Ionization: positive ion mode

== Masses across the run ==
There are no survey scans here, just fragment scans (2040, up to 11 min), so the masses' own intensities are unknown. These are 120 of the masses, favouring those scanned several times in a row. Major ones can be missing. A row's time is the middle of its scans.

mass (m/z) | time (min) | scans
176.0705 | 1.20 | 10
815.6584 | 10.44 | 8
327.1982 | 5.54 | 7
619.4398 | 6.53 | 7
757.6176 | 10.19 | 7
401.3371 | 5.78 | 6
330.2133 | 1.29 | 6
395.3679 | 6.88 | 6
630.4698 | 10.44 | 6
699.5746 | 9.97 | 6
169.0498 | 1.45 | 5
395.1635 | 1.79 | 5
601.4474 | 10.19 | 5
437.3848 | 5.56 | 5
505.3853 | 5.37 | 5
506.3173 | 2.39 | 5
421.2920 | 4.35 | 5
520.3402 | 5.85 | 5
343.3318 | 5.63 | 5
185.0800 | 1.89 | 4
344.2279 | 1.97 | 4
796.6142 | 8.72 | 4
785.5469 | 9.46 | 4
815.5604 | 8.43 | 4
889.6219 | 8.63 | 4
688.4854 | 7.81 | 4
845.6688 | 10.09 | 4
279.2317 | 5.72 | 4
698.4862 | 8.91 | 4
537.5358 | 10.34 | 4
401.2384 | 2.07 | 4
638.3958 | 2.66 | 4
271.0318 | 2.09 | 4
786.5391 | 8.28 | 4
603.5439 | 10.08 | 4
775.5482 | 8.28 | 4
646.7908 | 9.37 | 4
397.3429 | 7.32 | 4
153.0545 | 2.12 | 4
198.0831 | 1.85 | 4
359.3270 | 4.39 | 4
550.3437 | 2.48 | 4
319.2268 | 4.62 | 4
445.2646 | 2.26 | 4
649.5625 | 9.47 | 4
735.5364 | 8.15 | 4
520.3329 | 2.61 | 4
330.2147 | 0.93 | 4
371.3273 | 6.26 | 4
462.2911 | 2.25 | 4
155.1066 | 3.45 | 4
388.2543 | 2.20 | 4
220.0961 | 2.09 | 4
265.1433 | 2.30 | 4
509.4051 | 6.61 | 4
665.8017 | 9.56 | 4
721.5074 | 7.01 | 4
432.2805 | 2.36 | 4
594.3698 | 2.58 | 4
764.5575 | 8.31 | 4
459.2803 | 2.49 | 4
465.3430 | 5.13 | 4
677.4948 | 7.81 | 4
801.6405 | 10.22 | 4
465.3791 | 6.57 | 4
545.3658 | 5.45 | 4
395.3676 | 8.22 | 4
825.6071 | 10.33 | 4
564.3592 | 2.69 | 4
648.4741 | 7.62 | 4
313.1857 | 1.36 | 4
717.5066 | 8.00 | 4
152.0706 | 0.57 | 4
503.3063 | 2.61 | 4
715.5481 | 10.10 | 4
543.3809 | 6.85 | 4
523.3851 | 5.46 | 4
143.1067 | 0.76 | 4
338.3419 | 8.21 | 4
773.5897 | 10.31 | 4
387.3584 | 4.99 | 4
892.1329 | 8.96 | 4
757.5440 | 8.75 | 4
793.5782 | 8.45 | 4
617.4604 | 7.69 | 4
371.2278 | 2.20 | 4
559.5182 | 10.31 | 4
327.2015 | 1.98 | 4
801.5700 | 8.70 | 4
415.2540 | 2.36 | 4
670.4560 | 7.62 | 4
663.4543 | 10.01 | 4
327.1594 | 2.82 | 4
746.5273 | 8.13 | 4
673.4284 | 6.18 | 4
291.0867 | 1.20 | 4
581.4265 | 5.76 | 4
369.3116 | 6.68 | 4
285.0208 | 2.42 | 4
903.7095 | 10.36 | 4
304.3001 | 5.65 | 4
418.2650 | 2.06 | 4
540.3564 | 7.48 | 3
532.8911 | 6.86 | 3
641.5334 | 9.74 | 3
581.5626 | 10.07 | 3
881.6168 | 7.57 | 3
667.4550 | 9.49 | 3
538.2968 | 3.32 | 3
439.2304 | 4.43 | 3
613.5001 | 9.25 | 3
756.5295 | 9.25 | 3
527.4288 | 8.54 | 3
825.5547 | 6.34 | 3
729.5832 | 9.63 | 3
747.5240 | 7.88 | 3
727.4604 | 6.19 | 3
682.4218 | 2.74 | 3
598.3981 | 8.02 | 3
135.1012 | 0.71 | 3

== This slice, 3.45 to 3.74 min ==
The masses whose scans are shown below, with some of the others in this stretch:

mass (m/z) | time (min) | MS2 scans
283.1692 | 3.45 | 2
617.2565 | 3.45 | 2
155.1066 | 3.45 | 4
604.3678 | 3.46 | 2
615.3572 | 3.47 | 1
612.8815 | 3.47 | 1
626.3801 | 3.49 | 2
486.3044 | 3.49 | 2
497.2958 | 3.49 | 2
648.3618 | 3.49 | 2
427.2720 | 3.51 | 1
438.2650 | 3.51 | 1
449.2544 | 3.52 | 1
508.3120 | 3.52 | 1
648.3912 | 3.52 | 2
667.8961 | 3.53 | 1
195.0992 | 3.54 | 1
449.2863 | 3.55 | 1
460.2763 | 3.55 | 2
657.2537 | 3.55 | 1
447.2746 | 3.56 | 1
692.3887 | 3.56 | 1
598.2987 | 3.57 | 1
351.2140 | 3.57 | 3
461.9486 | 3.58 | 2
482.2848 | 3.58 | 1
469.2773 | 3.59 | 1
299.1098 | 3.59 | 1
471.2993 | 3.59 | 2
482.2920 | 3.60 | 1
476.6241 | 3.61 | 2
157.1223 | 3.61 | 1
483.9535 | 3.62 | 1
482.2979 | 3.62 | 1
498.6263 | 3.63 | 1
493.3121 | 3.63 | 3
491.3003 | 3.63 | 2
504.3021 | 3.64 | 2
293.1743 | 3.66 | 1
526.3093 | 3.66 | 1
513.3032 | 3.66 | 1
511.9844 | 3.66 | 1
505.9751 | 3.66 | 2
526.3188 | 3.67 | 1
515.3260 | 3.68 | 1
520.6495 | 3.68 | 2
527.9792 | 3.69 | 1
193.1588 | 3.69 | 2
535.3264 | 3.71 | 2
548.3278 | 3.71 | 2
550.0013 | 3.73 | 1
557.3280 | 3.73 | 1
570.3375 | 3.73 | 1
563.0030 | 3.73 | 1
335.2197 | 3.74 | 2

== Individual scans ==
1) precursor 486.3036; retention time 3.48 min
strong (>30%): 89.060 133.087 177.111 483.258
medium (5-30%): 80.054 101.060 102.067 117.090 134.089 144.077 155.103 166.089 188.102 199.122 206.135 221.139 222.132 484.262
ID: Tentative composition C25H44NO8+. This scan alone may not settle the call.

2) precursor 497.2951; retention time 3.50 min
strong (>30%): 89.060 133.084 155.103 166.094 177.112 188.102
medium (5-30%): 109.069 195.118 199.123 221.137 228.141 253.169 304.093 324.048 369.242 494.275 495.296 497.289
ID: Tentative composition C23H45O11+. This scan alone may not settle the call. Some main peaks are unassigned, so the spectrum may be mixed.

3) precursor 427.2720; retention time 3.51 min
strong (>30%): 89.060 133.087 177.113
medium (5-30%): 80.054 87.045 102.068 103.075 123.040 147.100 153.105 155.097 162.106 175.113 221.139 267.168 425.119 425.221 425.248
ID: Likely formula C20H42O7S ([M+H]+, ion C20H43O7S+). (p = 0.76).
Structure candidates for C20H42O7S [M+H]+, most likely first:
- 2-[2-(2-tetradecoxyethoxy)ethoxy]ethyl hydrogen sulfate, CCCCCCCCCCCCCCOCCOCCOCCOS(=O)(=O)O, p=0.35
- OCCOCCOCCOCCOCCOCCOCCCCCCCCS, p=0.03
- not listed, p=0.62
Assigned peaks:
- 87.045: C4H7O2+
- 89.060: C4H9O2+
- 103.075: C5H11O2+
- 175.113: C12H15O+
- 221.139: C10H21O5+

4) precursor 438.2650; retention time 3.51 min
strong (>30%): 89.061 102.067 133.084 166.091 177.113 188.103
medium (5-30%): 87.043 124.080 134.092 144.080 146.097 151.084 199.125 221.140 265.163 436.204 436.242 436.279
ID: Fragments with one fitting formula: 146.097 C10H12N+, 144.080 C10H10N+, 89.061 C4H9O2+. Possible markers: 89.061 (polyethylene glycol unit).

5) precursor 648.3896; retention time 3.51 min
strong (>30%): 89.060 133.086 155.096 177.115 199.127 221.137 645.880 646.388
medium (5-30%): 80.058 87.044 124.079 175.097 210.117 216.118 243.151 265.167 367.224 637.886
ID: Fragments with one fitting formula: 89.060 C4H9O2+, 87.044 C4H7O2+. Possible markers: 89.060 (polyethylene glycol unit).

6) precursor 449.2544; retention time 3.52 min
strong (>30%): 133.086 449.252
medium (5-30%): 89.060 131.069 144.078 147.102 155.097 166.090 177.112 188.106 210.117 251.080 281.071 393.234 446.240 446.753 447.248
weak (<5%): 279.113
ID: Comes out with scan 3, and together they fit one molecule, C20H42O7S, as [M+H]+ there and [M+Na]+ here. That would make the ion C20H42NaO7S+.
Assigned peaks:
- 89.060: C4H9O2+
- 131.069: C6H11O3+
- 147.102: C7H15O3+

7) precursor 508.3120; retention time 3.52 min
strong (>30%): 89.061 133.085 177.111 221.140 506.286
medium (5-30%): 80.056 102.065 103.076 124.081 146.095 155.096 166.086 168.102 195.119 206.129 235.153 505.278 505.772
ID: Tentative composition C24H46NO10+. (p = 0.54).
Assigned peaks:
- 89.061: C4H9O2+
- 103.076: C5H11O2+
- 166.086: C9H12NO2+
- 168.102: C9H14NO2+
- 206.129: C13H18O2+•
- 221.140: C13H19NO2+•
- 235.153: C11H23O5+

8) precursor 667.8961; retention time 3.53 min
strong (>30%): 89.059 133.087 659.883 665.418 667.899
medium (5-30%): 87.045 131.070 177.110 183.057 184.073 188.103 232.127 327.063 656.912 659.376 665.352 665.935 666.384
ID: Fragments with one fitting formula: 89.059 C4H9O2+, 87.045 C4H7O2+. Possible markers: 89.059 (polyethylene glycol unit).

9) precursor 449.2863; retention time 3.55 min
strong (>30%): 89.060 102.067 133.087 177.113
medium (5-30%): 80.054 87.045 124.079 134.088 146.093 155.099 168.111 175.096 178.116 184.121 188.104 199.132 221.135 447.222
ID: Fragments with one fitting formula: 89.060 C4H9O2+, 87.045 C4H7O2+. Possible markers: 89.060 (polyethylene glycol unit).

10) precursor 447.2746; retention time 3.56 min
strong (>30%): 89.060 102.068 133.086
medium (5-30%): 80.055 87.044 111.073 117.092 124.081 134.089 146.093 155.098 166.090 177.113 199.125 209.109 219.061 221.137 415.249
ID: Tentative composition C26H39O6+. This scan alone may not settle the call. (p = 0.84).
Assigned peaks:
- 87.044: C4H7O2+
- 415.249: C25H35O5+

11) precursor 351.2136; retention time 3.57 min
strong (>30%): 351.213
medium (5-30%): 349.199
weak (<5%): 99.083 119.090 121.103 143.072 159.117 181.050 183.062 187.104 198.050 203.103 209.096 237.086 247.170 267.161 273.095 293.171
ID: Tentative composition C18H32NaO5+. This scan alone may not settle the call.

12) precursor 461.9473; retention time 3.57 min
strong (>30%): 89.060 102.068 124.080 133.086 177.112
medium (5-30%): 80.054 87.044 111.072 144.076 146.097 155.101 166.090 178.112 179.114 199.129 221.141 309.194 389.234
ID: Fragments with one fitting formula: 146.097 C10H12N+, 144.076 C5H10N3O2+, 89.060 C4H9O2+, 87.044 C4H7O2+. Possible markers: 89.060 (polyethylene glycol unit).

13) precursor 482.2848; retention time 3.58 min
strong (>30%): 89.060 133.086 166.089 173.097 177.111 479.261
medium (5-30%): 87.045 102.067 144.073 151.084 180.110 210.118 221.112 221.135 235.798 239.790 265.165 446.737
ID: Fragments with one fitting formula: 89.060 C4H9O2+. Possible markers: 89.060 (polyethylene glycol unit).

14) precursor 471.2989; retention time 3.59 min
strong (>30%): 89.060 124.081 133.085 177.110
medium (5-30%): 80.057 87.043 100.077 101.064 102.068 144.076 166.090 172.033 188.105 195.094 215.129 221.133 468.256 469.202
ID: Tentative composition C21H44NO10+. The selected precursor is its M+1 isotope peak.

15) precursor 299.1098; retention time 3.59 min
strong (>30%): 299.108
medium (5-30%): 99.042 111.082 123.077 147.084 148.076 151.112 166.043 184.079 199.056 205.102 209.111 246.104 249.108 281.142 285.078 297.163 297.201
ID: Tentative composition C12H20NaO7+. This scan alone may not settle the call.

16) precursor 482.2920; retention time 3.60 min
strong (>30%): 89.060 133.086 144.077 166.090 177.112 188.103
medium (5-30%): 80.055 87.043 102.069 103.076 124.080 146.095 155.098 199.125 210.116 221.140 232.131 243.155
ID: Tentative composition C29H40NO5+. (p = 0.56).
Assigned peaks:
- 87.043: C4H7O2+
- 103.076: C5H11O2+

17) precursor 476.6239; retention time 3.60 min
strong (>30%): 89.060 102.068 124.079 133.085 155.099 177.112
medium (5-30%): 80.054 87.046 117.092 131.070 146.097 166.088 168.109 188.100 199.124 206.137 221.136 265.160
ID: Fragments with one fitting formula: 146.097 C10H12N+, 117.092 C6H13O2+, 89.060 C4H9O2+. Possible markers: 89.060 (polyethylene glycol unit).

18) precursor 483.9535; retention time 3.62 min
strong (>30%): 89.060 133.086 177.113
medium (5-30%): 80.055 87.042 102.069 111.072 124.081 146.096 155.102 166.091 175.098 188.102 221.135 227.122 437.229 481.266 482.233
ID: Fragments with one fitting formula: 146.096 C10H12N+, 89.060 C4H9O2+. Possible markers: 89.060 (polyethylene glycol unit).

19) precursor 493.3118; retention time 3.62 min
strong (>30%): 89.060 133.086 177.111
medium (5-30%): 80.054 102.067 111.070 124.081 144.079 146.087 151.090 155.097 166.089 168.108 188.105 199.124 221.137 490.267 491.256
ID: Fragments with one fitting formula: 89.060 C4H9O2+. Possible markers: 89.060 (polyethylene glycol unit).

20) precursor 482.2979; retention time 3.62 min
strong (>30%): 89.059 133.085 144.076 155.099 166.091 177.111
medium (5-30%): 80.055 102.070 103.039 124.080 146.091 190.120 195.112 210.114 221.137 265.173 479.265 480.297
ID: Fragments with one fitting formula: 103.039 C4H7O3+, 89.059 C4H9O2+. Possible markers: 89.059 (polyethylene glycol unit).

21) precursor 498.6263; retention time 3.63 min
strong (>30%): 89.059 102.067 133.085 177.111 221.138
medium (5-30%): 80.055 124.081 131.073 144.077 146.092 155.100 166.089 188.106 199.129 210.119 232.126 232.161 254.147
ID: Fragments with one fitting formula: 146.092 C5H12N3O2+, 89.059 C4H9O2+. Possible markers: 89.059 (polyethylene glycol unit).

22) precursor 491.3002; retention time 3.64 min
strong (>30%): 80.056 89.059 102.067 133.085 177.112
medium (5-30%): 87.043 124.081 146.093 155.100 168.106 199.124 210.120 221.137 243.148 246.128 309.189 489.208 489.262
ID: Tentative composition C28H43O7+. This scan alone may not settle the call. (p = 0.89).
Assigned peaks:
- 309.189: C14H29O7+

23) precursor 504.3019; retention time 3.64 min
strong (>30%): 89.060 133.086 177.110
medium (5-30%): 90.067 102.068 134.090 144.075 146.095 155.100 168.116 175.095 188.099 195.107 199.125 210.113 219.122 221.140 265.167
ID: Tentative composition C21H46NO12+. This scan alone may not settle the call. (p = 0.89).
Assigned peaks:
- 89.060: C4H9O2+
- 210.113: C11H16NO3+
- 219.122: C10H19O5+
- 221.140: C13H19NO2+•
- 265.167: C15H23NO3+•

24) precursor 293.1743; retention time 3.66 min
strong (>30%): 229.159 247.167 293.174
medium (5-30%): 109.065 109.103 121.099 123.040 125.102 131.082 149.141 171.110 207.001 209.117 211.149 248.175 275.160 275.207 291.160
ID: Composition C17H25O4+; not identified further.

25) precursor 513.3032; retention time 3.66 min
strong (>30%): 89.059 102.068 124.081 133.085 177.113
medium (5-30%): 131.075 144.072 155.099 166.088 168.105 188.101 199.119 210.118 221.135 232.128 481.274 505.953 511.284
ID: Fragments with one fitting formula: 89.059 C4H9O2+. Possible markers: 89.059 (polyethylene glycol unit).

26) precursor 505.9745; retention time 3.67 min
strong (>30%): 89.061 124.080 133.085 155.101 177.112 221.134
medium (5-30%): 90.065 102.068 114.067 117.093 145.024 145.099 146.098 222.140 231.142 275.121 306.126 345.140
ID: Not annotated.

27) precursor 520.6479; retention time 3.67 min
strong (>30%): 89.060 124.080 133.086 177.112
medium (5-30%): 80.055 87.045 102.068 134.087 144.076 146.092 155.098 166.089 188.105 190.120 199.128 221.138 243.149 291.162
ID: Fragments with one fitting formula: 146.092 C5H12N3O2+, 144.076 C5H10N3O2+, 89.060 C4H9O2+, 87.045 C4H7O2+. Possible markers: 89.060 (polyethylene glycol unit).

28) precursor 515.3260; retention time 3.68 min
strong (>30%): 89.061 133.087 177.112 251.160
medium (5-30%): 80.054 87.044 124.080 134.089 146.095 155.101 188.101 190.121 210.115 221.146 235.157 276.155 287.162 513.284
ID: Tentative composition C23H48NO11+. The selected precursor is its M+1 isotope peak.

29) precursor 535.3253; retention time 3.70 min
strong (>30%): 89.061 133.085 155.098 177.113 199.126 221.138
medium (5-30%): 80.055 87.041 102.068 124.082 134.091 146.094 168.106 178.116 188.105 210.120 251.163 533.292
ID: Tentative composition C30H47O8+. This scan alone may not settle the call. (p = 0.83).
Assigned peaks:
- 251.163: C15H23O3+

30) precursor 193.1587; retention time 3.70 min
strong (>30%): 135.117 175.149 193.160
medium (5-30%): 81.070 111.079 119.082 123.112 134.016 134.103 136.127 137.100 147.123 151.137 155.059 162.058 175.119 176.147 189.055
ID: Likely formula C13H20O ([M+H]+, ion C13H21O+). This scan alone may not settle the call. (p = 0.74).
Structure candidates for C13H20O [M+H]+, most likely first:
- Ionone, CC(=O)C=CC1C(C)=CCCC1(C)C, p=0.09
- 1-(3-methyl-6-prop-1-en-2-ylcyclohex-2-en-1-yl)propan-2-one, C=C(C)C1CCC(C)=CC1CC(C)=O, p=0.05
- pseudoionone, CC(=O)C=CC=C(C)CCC=C(C)C, p=0.03
- not listed, p=0.83
Assigned peaks:
- 81.070: C6H9+
- 135.117: C10H15+
- 175.149: C13H19+
- 193.160: precursor

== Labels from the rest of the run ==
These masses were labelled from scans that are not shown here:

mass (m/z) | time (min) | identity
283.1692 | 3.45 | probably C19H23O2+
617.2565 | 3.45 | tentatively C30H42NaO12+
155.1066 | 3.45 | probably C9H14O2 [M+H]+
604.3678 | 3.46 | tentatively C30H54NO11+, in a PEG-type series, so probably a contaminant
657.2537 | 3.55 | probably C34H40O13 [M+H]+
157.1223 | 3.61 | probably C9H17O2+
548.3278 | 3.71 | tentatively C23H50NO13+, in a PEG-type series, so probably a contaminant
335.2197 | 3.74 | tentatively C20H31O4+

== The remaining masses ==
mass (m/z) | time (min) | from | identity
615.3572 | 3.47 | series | likely a PEG-type polymer or detergent, in a series with steps of C2H4O
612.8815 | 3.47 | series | likely a PEG-type polymer or detergent, in a series with steps of C2H4O
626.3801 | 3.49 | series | likely a PEG-type polymer or detergent, in a series with steps of C2H4O
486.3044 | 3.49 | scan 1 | tentatively C25H44NO8+
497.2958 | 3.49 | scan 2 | tentatively C23H45O11+ (the spectrum may be mixed)
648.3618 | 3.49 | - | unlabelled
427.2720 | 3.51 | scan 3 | probably C20H42O7S [M+H]+, in a PEG-type series, so probably a contaminant
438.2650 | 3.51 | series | likely a PEG-type polymer or detergent, in a series with steps of C2H4O
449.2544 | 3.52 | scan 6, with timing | probably [M+Na]+ of the molecule that gives 427.2720 (C20H42O7S), in a PEG-type series, so probably a contaminant
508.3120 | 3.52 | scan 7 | tentatively C24H46NO10+
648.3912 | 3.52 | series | likely a PEG-type polymer or detergent, in a series with steps of C2H4O
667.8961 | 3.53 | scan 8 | unlabelled
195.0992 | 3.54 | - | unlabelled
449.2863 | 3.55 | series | likely a PEG-type polymer or detergent, in a series with steps of C2H4O
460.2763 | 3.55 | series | likely a PEG-type polymer or detergent, in a series with steps of C2H4O
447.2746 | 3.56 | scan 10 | tentatively C26H39O6+, in a PEG-type series, so probably a contaminant
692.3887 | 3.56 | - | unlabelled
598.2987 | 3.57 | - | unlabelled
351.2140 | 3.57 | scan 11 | tentatively C18H32NaO5+
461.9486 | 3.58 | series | likely a PEG-type polymer or detergent, in a series with steps of C2H4O
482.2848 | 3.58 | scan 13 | unlabelled
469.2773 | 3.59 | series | likely a PEG-type polymer or detergent, in a series with steps of C2H4O
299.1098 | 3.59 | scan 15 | tentatively C12H20NaO7+
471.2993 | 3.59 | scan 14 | perhaps an isotope peak of C21H44NO10+, in a PEG-type series, so probably a contaminant
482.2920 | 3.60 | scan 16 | tentatively C29H40NO5+, in a PEG-type series, so probably a contaminant
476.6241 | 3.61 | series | likely a PEG-type polymer or detergent, in a series with steps of C2H4O
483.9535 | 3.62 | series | likely a PEG-type polymer or detergent, in a series with steps of C2H4O
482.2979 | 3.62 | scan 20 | unlabelled
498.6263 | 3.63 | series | likely a PEG-type polymer or detergent, in a series with steps of C2H4O
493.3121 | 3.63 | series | likely a PEG-type polymer or detergent, in a series with steps of C2H4O
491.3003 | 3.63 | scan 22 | tentatively C28H43O7+, in a PEG-type series, so probably a contaminant
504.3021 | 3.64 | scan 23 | tentatively C21H46NO12+, in a PEG-type series, so probably a contaminant
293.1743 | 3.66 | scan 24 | probably C17H25O4+
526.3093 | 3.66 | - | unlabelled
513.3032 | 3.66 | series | likely a PEG-type polymer or detergent, in a series with steps of C2H4O
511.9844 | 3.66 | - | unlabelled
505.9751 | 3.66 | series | likely a PEG-type polymer or detergent, in a series with steps of C2H4O
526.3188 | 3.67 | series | likely a PEG-type polymer or detergent, in a series with steps of C2H4O
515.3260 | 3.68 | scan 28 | perhaps an isotope peak of C23H48NO11+, in a PEG-type series, so probably a contaminant
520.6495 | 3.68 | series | likely a PEG-type polymer or detergent, in a series with steps of C2H4O
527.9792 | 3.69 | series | likely a PEG-type polymer or detergent, in a series with steps of C2H4O
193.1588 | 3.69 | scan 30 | probably C13H20O [M+H]+
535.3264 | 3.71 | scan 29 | tentatively C30H47O8+, in a PEG-type series, so probably a contaminant
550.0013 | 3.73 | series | likely a PEG-type polymer or detergent, in a series with steps of C2H4O
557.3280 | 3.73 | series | likely a PEG-type polymer or detergent, in a series with steps of C2H4O
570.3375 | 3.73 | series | likely a PEG-type polymer or detergent, in a series with steps of C2H4O
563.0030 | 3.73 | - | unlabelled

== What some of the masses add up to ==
- At 3.51 min, 2 masses probably come from one molecule, C20H42O7S, in a PEG-type series, so probably a contaminant: 427.2720 [M+H]+ and 449.2544 [M+Na]+.